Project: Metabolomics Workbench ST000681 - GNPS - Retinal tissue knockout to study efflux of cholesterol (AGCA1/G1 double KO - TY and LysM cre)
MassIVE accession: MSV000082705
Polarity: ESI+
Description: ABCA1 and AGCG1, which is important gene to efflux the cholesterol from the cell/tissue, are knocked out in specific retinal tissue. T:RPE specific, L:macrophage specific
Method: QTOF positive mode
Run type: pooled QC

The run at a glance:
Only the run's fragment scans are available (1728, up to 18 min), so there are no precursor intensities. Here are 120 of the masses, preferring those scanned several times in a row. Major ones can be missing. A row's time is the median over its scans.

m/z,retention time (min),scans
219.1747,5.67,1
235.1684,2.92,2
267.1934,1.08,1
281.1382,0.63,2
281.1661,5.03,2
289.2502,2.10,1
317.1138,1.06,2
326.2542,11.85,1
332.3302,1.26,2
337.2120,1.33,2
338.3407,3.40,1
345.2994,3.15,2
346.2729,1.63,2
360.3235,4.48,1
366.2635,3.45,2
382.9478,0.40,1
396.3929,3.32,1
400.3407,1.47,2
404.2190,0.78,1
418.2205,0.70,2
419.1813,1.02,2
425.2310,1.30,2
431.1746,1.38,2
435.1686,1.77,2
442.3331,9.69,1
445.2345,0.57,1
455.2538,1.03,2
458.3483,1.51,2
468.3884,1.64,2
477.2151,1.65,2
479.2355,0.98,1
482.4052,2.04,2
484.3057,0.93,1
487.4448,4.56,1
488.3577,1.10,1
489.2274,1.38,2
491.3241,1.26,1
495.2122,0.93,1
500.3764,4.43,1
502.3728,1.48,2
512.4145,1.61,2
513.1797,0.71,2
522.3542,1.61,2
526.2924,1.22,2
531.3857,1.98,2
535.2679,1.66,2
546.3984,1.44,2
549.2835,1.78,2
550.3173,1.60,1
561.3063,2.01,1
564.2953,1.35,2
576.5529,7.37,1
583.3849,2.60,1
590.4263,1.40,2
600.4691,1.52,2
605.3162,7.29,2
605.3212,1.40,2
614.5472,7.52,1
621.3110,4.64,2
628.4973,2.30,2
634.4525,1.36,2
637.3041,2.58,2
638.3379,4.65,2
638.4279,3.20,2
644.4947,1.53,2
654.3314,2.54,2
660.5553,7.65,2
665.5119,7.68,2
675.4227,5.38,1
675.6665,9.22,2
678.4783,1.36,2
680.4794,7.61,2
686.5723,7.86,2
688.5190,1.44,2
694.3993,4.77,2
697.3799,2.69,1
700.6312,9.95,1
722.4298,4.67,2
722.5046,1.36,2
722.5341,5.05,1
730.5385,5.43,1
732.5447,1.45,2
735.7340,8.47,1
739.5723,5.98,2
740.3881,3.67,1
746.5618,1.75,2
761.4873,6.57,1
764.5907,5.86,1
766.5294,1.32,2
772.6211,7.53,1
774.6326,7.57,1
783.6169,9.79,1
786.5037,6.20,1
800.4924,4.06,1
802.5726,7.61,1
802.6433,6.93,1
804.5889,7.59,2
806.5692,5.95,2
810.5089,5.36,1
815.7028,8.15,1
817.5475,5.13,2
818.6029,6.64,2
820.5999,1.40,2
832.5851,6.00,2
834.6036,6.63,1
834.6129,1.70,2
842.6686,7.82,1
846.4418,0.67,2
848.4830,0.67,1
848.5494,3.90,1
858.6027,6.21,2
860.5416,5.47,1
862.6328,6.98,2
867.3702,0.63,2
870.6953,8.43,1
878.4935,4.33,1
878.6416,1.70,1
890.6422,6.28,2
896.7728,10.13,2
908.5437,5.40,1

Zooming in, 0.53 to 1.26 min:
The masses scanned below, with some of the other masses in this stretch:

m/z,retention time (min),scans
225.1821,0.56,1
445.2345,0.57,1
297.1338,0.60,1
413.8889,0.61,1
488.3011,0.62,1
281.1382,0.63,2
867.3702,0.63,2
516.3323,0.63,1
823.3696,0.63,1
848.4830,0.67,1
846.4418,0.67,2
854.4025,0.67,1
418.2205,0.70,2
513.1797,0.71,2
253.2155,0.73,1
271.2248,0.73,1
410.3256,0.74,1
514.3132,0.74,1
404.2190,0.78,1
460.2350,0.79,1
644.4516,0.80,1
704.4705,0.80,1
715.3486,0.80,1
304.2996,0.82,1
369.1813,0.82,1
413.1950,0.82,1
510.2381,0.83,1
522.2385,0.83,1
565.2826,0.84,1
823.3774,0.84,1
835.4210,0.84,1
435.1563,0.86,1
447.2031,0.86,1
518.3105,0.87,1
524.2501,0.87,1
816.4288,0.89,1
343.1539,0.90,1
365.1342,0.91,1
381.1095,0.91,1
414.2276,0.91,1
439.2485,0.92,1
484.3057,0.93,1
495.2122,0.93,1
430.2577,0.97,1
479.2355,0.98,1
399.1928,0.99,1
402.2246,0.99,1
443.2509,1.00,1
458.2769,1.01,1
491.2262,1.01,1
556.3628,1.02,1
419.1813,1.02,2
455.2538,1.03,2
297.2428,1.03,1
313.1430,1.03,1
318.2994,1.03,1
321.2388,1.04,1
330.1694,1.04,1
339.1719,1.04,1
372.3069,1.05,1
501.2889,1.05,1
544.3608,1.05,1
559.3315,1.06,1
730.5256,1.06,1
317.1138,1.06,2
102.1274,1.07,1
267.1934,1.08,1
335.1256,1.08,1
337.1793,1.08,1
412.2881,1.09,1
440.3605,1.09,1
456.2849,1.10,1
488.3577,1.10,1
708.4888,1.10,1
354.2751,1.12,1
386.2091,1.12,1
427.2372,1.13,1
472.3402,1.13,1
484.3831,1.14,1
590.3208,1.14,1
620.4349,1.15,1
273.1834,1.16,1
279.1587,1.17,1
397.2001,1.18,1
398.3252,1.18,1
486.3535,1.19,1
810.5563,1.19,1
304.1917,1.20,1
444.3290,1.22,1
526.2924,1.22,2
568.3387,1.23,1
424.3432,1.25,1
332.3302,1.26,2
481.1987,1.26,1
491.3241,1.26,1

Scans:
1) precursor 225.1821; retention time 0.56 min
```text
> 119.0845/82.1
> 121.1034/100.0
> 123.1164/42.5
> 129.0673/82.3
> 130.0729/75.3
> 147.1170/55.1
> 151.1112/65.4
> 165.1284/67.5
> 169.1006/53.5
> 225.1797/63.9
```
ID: No annotation.

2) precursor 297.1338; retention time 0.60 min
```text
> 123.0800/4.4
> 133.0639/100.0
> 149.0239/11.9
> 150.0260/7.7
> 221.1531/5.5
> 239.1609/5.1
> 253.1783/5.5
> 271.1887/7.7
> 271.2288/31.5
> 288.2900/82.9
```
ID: Ion formula probably C15H21O6+.

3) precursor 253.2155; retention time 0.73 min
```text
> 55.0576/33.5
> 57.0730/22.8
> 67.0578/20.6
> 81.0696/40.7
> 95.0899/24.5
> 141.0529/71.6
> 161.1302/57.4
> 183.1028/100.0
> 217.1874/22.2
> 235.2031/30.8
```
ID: Fragments with one fitting formula: 81.0696 C6H9+.

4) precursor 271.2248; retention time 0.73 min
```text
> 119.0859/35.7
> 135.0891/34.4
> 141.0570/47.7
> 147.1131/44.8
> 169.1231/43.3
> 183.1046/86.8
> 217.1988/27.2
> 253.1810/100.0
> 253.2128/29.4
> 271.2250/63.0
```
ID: Neutral losses: H2O to 253.2128.

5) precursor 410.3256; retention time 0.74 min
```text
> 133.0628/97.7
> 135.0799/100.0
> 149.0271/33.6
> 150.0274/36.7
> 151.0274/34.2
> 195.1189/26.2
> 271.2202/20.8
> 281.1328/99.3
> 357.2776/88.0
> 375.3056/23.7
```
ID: No annotation.

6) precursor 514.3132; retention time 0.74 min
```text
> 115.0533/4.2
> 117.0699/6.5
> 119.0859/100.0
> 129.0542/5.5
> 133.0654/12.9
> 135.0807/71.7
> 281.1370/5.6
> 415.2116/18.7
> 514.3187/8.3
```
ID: Fragments with one fitting formula: 135.0807 C9H11O+, 119.0859 C9H11+, 117.0699 C9H9+. Candidate ion formulas, none certain: C23H49NO9P+, score 0.28.

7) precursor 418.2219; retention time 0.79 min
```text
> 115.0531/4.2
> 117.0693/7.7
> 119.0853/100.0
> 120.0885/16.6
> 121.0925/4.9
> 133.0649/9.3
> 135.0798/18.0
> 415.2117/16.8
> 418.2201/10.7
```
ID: Fragments with one fitting formula: 119.0853 C9H11+, 117.0693 C9H9+.

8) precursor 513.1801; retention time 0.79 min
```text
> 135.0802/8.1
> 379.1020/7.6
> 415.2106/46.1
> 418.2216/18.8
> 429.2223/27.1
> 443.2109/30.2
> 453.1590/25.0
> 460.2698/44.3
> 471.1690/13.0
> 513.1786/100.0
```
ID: Neutral losses: C2H2O to 471.1690, C2H4O2 to 453.1590.

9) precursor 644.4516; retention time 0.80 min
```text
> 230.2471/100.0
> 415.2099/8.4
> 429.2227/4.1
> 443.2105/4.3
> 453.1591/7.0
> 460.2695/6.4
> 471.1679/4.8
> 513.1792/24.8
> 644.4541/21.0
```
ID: Candidate ion formulas, none certain: C38H62NO7+, score 0.21.

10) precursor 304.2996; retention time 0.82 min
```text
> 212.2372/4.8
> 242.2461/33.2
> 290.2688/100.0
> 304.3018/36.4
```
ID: The ion is C21H38N+. This scan alone may not settle the call. Much of the strong signal is not assigned to this ion.

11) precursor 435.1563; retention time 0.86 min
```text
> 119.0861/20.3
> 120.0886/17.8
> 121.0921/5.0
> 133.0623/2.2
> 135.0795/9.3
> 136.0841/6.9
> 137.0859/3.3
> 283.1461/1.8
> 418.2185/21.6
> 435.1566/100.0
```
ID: Ion formula probably C24H28KO5+. Another ion of the same compound would help confirm this.

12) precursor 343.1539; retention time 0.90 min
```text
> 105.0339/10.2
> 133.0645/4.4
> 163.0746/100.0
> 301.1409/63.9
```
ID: Tentatively Di(propylene glycol) dibenzoate, CC(COCC(C)OC(=O)c1ccccc1)OC(=O)c1ccccc1 (C20H22O5, [M+H]+). Estimated probability 0.65. Class: Benzene and substituted derivatives.
Structure candidates for C20H22O5 [M+H]+, most likely first:
Di(propylene glycol) dibenzoate, CC(COCC(C)OC(=O)c1ccccc1)OC(=O)c1ccccc1 (65%)
2-(2-benzoyloxypropoxy)propyl benzoate, CC(COC(=O)c1ccccc1)OCC(C)OC(=O)c1ccccc1 (9%)
3-(3-benzoyloxypropoxy)propyl benzoate, O=C(OCCCOCCCOC(=O)c1ccccc1)c1ccccc1 (8%)
2-(1-benzoyloxypropan-2-yloxy)propyl benzoate, CC(COC(=O)c1ccccc1)OC(C)COC(=O)c1ccccc1 (8%)
none of these (10%)
Annotated peaks:
163.0746 = C10H11O2+
133.0645 = C9H9O+
105.0339 = C7H5O+

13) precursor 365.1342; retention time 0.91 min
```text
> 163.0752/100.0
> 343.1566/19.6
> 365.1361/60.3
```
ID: Comes out with scan 12, and together they fit one molecule, C20H22O5, as [M+H]+ there and [M+Na]+ here. Tentatively Di(propylene glycol) dibenzoate, CC(COCC(C)OC(=O)c1ccccc1)OC(=O)c1ccccc1 (C20H22O5, [M+Na]+). Another ion of the same compound would help confirm this. Estimated probability 0.60.
Annotated peaks:
365.1361 = C20H22NaO5+ precursor
163.0752 = C10H11O2+

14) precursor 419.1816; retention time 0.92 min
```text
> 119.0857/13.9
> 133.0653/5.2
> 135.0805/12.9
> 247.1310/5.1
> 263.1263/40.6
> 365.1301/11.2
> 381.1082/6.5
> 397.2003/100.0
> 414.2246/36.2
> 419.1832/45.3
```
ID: Ion formula probably C24H28NaO5+. Much of the strong signal is not assigned to this ion.

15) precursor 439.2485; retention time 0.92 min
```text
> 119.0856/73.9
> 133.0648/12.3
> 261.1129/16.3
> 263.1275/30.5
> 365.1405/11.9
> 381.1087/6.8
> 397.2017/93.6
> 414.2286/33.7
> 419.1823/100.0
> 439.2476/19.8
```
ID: Neutral losses: C3H6 to 397.2017. Fragments with one fitting formula: 119.0856 C9H11+.

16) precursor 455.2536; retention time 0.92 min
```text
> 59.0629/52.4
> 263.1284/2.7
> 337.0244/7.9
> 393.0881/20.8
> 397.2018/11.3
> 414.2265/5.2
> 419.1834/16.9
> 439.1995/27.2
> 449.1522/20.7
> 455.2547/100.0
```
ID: The ion is C26H35N2O5+. Another ion of the same compound would help confirm this.

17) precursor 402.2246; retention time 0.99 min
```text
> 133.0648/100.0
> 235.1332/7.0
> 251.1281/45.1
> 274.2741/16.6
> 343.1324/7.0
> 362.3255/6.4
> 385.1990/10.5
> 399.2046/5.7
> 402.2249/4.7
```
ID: Ion formula probably C23H32NO5+. Estimated probability 0.67.
Annotated peaks:
402.2249 = C23H32NO5+ precursor
385.1990 = C23H29O5+ (loss of NH3)
251.1281 = C14H19O4+
235.1332 = C14H19O3+
133.0648 = C9H9O+

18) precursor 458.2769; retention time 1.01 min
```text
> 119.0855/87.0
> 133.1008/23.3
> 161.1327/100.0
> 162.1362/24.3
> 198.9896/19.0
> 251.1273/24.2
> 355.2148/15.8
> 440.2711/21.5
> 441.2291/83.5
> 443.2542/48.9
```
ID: Fragments with one fitting formula: 161.1327 C12H17+, 133.1008 C10H13+, 119.0855 C9H11+.

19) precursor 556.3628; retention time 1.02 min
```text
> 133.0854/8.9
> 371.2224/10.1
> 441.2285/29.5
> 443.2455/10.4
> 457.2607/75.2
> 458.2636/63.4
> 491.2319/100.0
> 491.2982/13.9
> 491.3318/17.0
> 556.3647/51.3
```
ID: Ion formula probably C33H50NO6+. The call may need more than this one scan.

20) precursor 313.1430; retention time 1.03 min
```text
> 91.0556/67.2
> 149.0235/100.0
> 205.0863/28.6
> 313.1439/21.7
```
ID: [M+H]+ of C19H20O4; probably Benzyl butyl phthalate, CCCCOC(=O)c1ccccc1C(=O)OCc1ccccc1 or a near isomer. Estimated probability 0.81. Class: Benzene and substituted derivatives.
Structure candidates for C19H20O4 [M+H]+, most likely first:
Benzyl butyl phthalate, CCCCOC(=O)c1ccccc1C(=O)OCc1ccccc1 (45%)
none of these (55%)
Annotated peaks:
313.1439 = C19H21O4+ precursor
205.0863 = C12H13O3+
149.0235 = C8H5O3+

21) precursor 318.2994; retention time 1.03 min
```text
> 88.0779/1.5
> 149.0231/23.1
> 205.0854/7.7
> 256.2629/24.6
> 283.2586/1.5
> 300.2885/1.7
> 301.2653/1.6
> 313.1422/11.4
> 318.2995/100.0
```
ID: The ion is C18H40NO3+.

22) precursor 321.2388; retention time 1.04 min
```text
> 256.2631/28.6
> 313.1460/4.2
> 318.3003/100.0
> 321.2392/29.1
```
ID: Ion formula probably C18H34NaO3+. Another ion of the same compound would help confirm this. Much of the strong signal is not assigned to this ion.

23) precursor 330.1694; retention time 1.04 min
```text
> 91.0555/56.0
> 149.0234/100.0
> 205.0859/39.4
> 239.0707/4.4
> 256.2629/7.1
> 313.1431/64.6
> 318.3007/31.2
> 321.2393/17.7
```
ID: Ion formula probably C19H24NO4+. Another ion of the same compound would help confirm this. Estimated probability 0.58.
Annotated peaks:
313.1431 = C19H21O4+ (loss of NH3)
205.0859 = C12H13O3+
149.0234 = C8H5O3+

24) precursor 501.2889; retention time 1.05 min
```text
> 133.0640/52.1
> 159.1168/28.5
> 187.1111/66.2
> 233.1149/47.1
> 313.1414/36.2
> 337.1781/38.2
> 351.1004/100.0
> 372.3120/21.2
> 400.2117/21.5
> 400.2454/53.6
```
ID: Fragments with one fitting formula: 159.1168 C12H15+.

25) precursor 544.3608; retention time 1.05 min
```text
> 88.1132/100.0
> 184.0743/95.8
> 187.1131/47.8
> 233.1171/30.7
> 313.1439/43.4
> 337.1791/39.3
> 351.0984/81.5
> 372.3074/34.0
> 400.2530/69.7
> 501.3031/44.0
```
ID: No annotation.

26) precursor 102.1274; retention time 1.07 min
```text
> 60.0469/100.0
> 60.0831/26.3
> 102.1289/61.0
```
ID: Ion formula probably C6H16N+. Much of the strong signal is not assigned to this ion.

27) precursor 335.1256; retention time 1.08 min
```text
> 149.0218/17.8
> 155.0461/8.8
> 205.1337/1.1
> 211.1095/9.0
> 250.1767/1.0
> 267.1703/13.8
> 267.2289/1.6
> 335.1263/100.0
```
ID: Ion formula probably C16H24KO5+. Another ion of the same compound would help confirm this.

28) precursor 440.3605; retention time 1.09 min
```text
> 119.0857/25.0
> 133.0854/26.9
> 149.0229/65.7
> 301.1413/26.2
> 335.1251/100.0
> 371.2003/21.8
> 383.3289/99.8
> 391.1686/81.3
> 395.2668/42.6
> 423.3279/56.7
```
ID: Fragments with one fitting formula: 119.0857 C9H11+.

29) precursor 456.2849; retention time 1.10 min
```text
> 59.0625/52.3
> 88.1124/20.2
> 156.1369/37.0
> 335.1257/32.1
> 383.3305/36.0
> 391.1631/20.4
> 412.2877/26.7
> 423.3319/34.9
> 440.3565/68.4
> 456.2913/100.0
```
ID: Fragments with one fitting formula: 88.1124 C5H14N+.

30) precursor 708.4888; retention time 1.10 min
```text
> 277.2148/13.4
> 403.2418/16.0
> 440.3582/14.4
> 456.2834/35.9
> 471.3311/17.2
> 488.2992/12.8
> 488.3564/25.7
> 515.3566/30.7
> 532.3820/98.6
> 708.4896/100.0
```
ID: Ion formula probably C36H70NO12+. The call may need more than this one scan. Estimated probability 0.62.
Annotated peaks:
708.4896 = C36H70NO12+ precursor
532.3820 = C28H54NO8+
515.3566 = C28H51O8+
488.3564 = C26H50NO7+
488.2992 = C25H44O9+•
471.3311 = C26H47O7+
277.2148 = C18H29O2+

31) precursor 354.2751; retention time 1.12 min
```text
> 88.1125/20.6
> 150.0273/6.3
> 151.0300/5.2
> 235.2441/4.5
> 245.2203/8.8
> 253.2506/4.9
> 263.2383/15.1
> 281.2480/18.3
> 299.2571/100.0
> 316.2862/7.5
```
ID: Fragments with one fitting formula: 88.1125 C5H14N+. Candidate ion formulas, none certain: C19H36N3O3+, score 0.31.

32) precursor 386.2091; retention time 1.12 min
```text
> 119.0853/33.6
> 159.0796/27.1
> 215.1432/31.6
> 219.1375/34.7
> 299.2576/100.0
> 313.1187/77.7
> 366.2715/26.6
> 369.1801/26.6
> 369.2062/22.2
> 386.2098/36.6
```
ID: Neutral losses: NH3 to 369.1801. Fragments with one fitting formula: 119.0853 C9H11+.

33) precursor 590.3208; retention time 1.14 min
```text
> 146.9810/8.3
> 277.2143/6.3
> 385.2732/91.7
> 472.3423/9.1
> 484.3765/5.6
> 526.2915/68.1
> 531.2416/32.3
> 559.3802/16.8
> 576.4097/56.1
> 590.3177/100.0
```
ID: Probably LPC 22:6, C30H50NO7P, as [M+Na]+. Estimated probability 0.76.
Annotated peaks:
590.3177 = C30H50NNaO7P+ precursor
472.3423 = C29H46NO4+
146.9810 = C2H5NaO4P+

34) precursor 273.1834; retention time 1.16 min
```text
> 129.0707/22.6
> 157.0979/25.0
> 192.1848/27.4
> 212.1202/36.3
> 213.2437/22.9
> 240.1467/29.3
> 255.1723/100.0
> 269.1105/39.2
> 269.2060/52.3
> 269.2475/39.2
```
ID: Neutral losses: H2O to 255.1723.

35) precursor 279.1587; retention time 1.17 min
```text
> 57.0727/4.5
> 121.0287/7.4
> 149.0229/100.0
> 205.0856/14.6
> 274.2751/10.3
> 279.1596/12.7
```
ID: [M+H]+ of C16H22O4; a weak lead is Dibutyl phthalate, CCCCOC(=O)c1ccccc1C(=O)OCCCC or something close to it. Estimated probability 0.52. Class: Benzene and substituted derivatives.
Annotated peaks:
279.1596 = C16H23O4+ precursor
205.0856 = C12H13O3+ (loss of C4H10O)
149.0229 = C8H5O3+
121.0287 = C7H5O2+

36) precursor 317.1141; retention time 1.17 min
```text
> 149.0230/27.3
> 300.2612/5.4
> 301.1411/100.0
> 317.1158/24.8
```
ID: The ion is C16H22KO4+. This scan alone may not settle the call. Much of the strong signal is not assigned to this ion.

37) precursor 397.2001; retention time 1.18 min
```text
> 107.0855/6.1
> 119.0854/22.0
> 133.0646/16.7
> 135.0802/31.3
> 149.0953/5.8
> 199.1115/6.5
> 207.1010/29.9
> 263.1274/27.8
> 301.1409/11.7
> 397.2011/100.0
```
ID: Ion formula probably C24H29O5+. Estimated probability 0.58.
Structure candidates for C24H30O6 [M+H-H2O]+, most likely first:
Dimethyldibenzylidene sorbitol, Cc1ccc(C2OC3COC(c4ccc(C)c(C)c4)OC3C(C(O)CO)O2)cc1C (10%)
Cc1cc(C)cc(C2OC3COC(c4cc(C)cc(C)c4)OC3C(C(O)CO)O2)c1 (3%)
none of these (87%)
Annotated peaks:
397.2011 = C24H29O5+ precursor
301.1409 = C18H21O4+ (loss of C6H8O)
263.1274 = C15H19O4+
207.1010 = C12H15O3+
199.1115 = C14H15O+
149.0953 = C10H13O+
135.0802 = C9H11O+
133.0646 = C9H9O+
119.0854 = C9H11+
107.0855 = C8H11+

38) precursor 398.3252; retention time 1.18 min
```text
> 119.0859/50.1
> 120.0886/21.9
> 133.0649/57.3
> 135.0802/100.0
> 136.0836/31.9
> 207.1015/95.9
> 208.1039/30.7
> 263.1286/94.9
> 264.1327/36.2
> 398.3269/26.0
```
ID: Ion formula probably C23H44NO4+. Estimated probability 0.57.
Annotated peaks:
398.3269 = C23H44NO4+ precursor
207.1015 = C12H15O3+
135.0802 = C9H11O+
133.0649 = C9H9O+
119.0859 = C9H11+

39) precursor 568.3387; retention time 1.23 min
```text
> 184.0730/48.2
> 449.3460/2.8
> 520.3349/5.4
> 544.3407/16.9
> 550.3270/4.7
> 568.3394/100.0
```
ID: Elutes with scan 33, and together they fit one molecule, C30H50NO7P, as [M+Na]+ there and [M+H]+ here. lysophosphatidylcholine; LPC 22:6; C30H50NO7P; [M+H]+. Double-bond position and branching are not determined.
Annotated peaks:
568.3394 = C30H51NO7P+ precursor
550.3270 = C30H49NO6P+ (loss of H2O)
184.0730 = C5H15NO4P+

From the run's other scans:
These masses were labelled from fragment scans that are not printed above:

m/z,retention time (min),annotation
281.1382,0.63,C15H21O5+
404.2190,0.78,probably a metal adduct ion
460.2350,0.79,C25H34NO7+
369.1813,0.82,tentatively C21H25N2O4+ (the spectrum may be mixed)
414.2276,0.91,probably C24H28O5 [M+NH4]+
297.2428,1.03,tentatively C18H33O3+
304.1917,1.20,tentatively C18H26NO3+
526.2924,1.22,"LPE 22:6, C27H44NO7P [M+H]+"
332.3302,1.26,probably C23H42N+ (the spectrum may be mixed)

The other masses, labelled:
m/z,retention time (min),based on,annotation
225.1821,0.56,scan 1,no label
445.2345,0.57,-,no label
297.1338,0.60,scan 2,tentatively C15H21O6+
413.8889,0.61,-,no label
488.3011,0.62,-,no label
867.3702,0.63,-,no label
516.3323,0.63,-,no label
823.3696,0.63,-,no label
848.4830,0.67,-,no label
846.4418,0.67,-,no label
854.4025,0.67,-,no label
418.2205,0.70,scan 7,no label
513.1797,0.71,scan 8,no label
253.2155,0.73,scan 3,no label
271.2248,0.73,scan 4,no label
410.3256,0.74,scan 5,no label
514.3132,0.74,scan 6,no label
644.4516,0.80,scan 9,no label
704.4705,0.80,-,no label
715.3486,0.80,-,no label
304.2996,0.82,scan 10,probably C21H38N+ (the spectrum may be mixed)
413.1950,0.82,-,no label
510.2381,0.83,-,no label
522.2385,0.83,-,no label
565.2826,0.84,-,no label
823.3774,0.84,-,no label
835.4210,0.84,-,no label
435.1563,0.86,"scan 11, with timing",probably [M+K]+ of the molecule that gives 414.2276 (C24H28O5)
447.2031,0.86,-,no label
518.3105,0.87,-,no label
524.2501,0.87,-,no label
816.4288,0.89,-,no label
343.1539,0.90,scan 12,"tentatively Di(propylene glycol) dibenzoate, C20H22O5 [M+H]+, usually a lab contaminant"
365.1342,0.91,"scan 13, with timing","probably [M+Na]+ of the molecule that gives 343.1539 (tentatively Di(propylene glycol) dibenzoate), usually a lab contaminant"
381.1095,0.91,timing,"probably [M+K]+ of the molecule that gives 343.1539 (tentatively Di(propylene glycol) dibenzoate), usually a lab contaminant"
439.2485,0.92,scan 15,no label
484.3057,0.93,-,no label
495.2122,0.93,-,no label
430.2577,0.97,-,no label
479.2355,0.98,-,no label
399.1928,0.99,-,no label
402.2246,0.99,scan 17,tentatively C23H32NO5+
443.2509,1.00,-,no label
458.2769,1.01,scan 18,no label
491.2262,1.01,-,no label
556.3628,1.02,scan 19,tentatively C33H50NO6+
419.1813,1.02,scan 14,tentatively C24H28NaO5+ (the spectrum may be mixed)
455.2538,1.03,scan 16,probably C26H35N2O5+
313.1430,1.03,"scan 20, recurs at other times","likely Benzyl butyl phthalate or an isomer, C19H20O4 [M+H]+, usually a lab contaminant (perhaps background, or a peak's tail)"
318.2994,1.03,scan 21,probably C18H40NO3+
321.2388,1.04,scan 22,tentatively C18H34NaO3+ (the spectrum may be mixed)
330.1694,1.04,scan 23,tentatively C19H24NO4+
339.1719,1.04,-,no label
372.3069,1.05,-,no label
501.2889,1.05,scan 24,no label
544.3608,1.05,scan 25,no label
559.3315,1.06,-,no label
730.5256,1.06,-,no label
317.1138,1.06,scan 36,probably C16H22KO4+ (the spectrum may be mixed)
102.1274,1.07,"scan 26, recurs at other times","tentatively C6H16N+ (the spectrum may be mixed) (perhaps background, or a peak's tail)"
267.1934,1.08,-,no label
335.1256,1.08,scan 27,tentatively C16H24KO5+
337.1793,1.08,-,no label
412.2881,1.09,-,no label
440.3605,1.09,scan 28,no label
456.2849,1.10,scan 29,no label
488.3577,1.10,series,"likely an ethoxylated polymer, one of a series with steps of C2H4O"
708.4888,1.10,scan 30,tentatively C36H70NO12+
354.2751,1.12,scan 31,no label
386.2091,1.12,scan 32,no label
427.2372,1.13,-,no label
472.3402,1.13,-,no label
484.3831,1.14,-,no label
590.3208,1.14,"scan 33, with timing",probably [M+Na]+ of the molecule that gives 568.3387 (LPC 22:6)
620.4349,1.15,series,"likely an ethoxylated polymer, one of a series with steps of C2H4O"
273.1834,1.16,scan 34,no label
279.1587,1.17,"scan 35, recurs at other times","tentatively Dibutyl phthalate or an isomer, C16H22O4 [M+H]+, usually a lab contaminant (perhaps background, or a peak's tail)"
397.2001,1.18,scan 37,tentatively C24H29O5+
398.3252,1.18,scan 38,tentatively C23H44NO4+
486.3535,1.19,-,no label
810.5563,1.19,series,"likely an ethoxylated polymer, one of a series with steps of C2H4O"
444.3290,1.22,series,"likely an ethoxylated polymer, one of a series with steps of C2H4O"
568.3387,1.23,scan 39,"LPC 22:6, C30H50NO7P [M+H]+"
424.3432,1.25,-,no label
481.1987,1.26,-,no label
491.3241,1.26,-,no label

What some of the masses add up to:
- At 0.90 min, 3 masses probably come from one molecule, tentatively Di(propylene glycol) dibenzoate (C20H22O5), usually a lab contaminant: 343.1539 [M+H]+, 365.1342 [M+Na]+ and 381.1095 [M+K]+.
- At 0.91 min, 2 masses probably come from one molecule, C24H28O5: 414.2276 [M+NH4]+ and 435.1563 [M+K]+.
- At 1.23 min, 2 masses probably come from one molecule, LPC 22:6 (C30H50NO7P): 568.3387 [M+H]+ and 590.3208 [M+Na]+.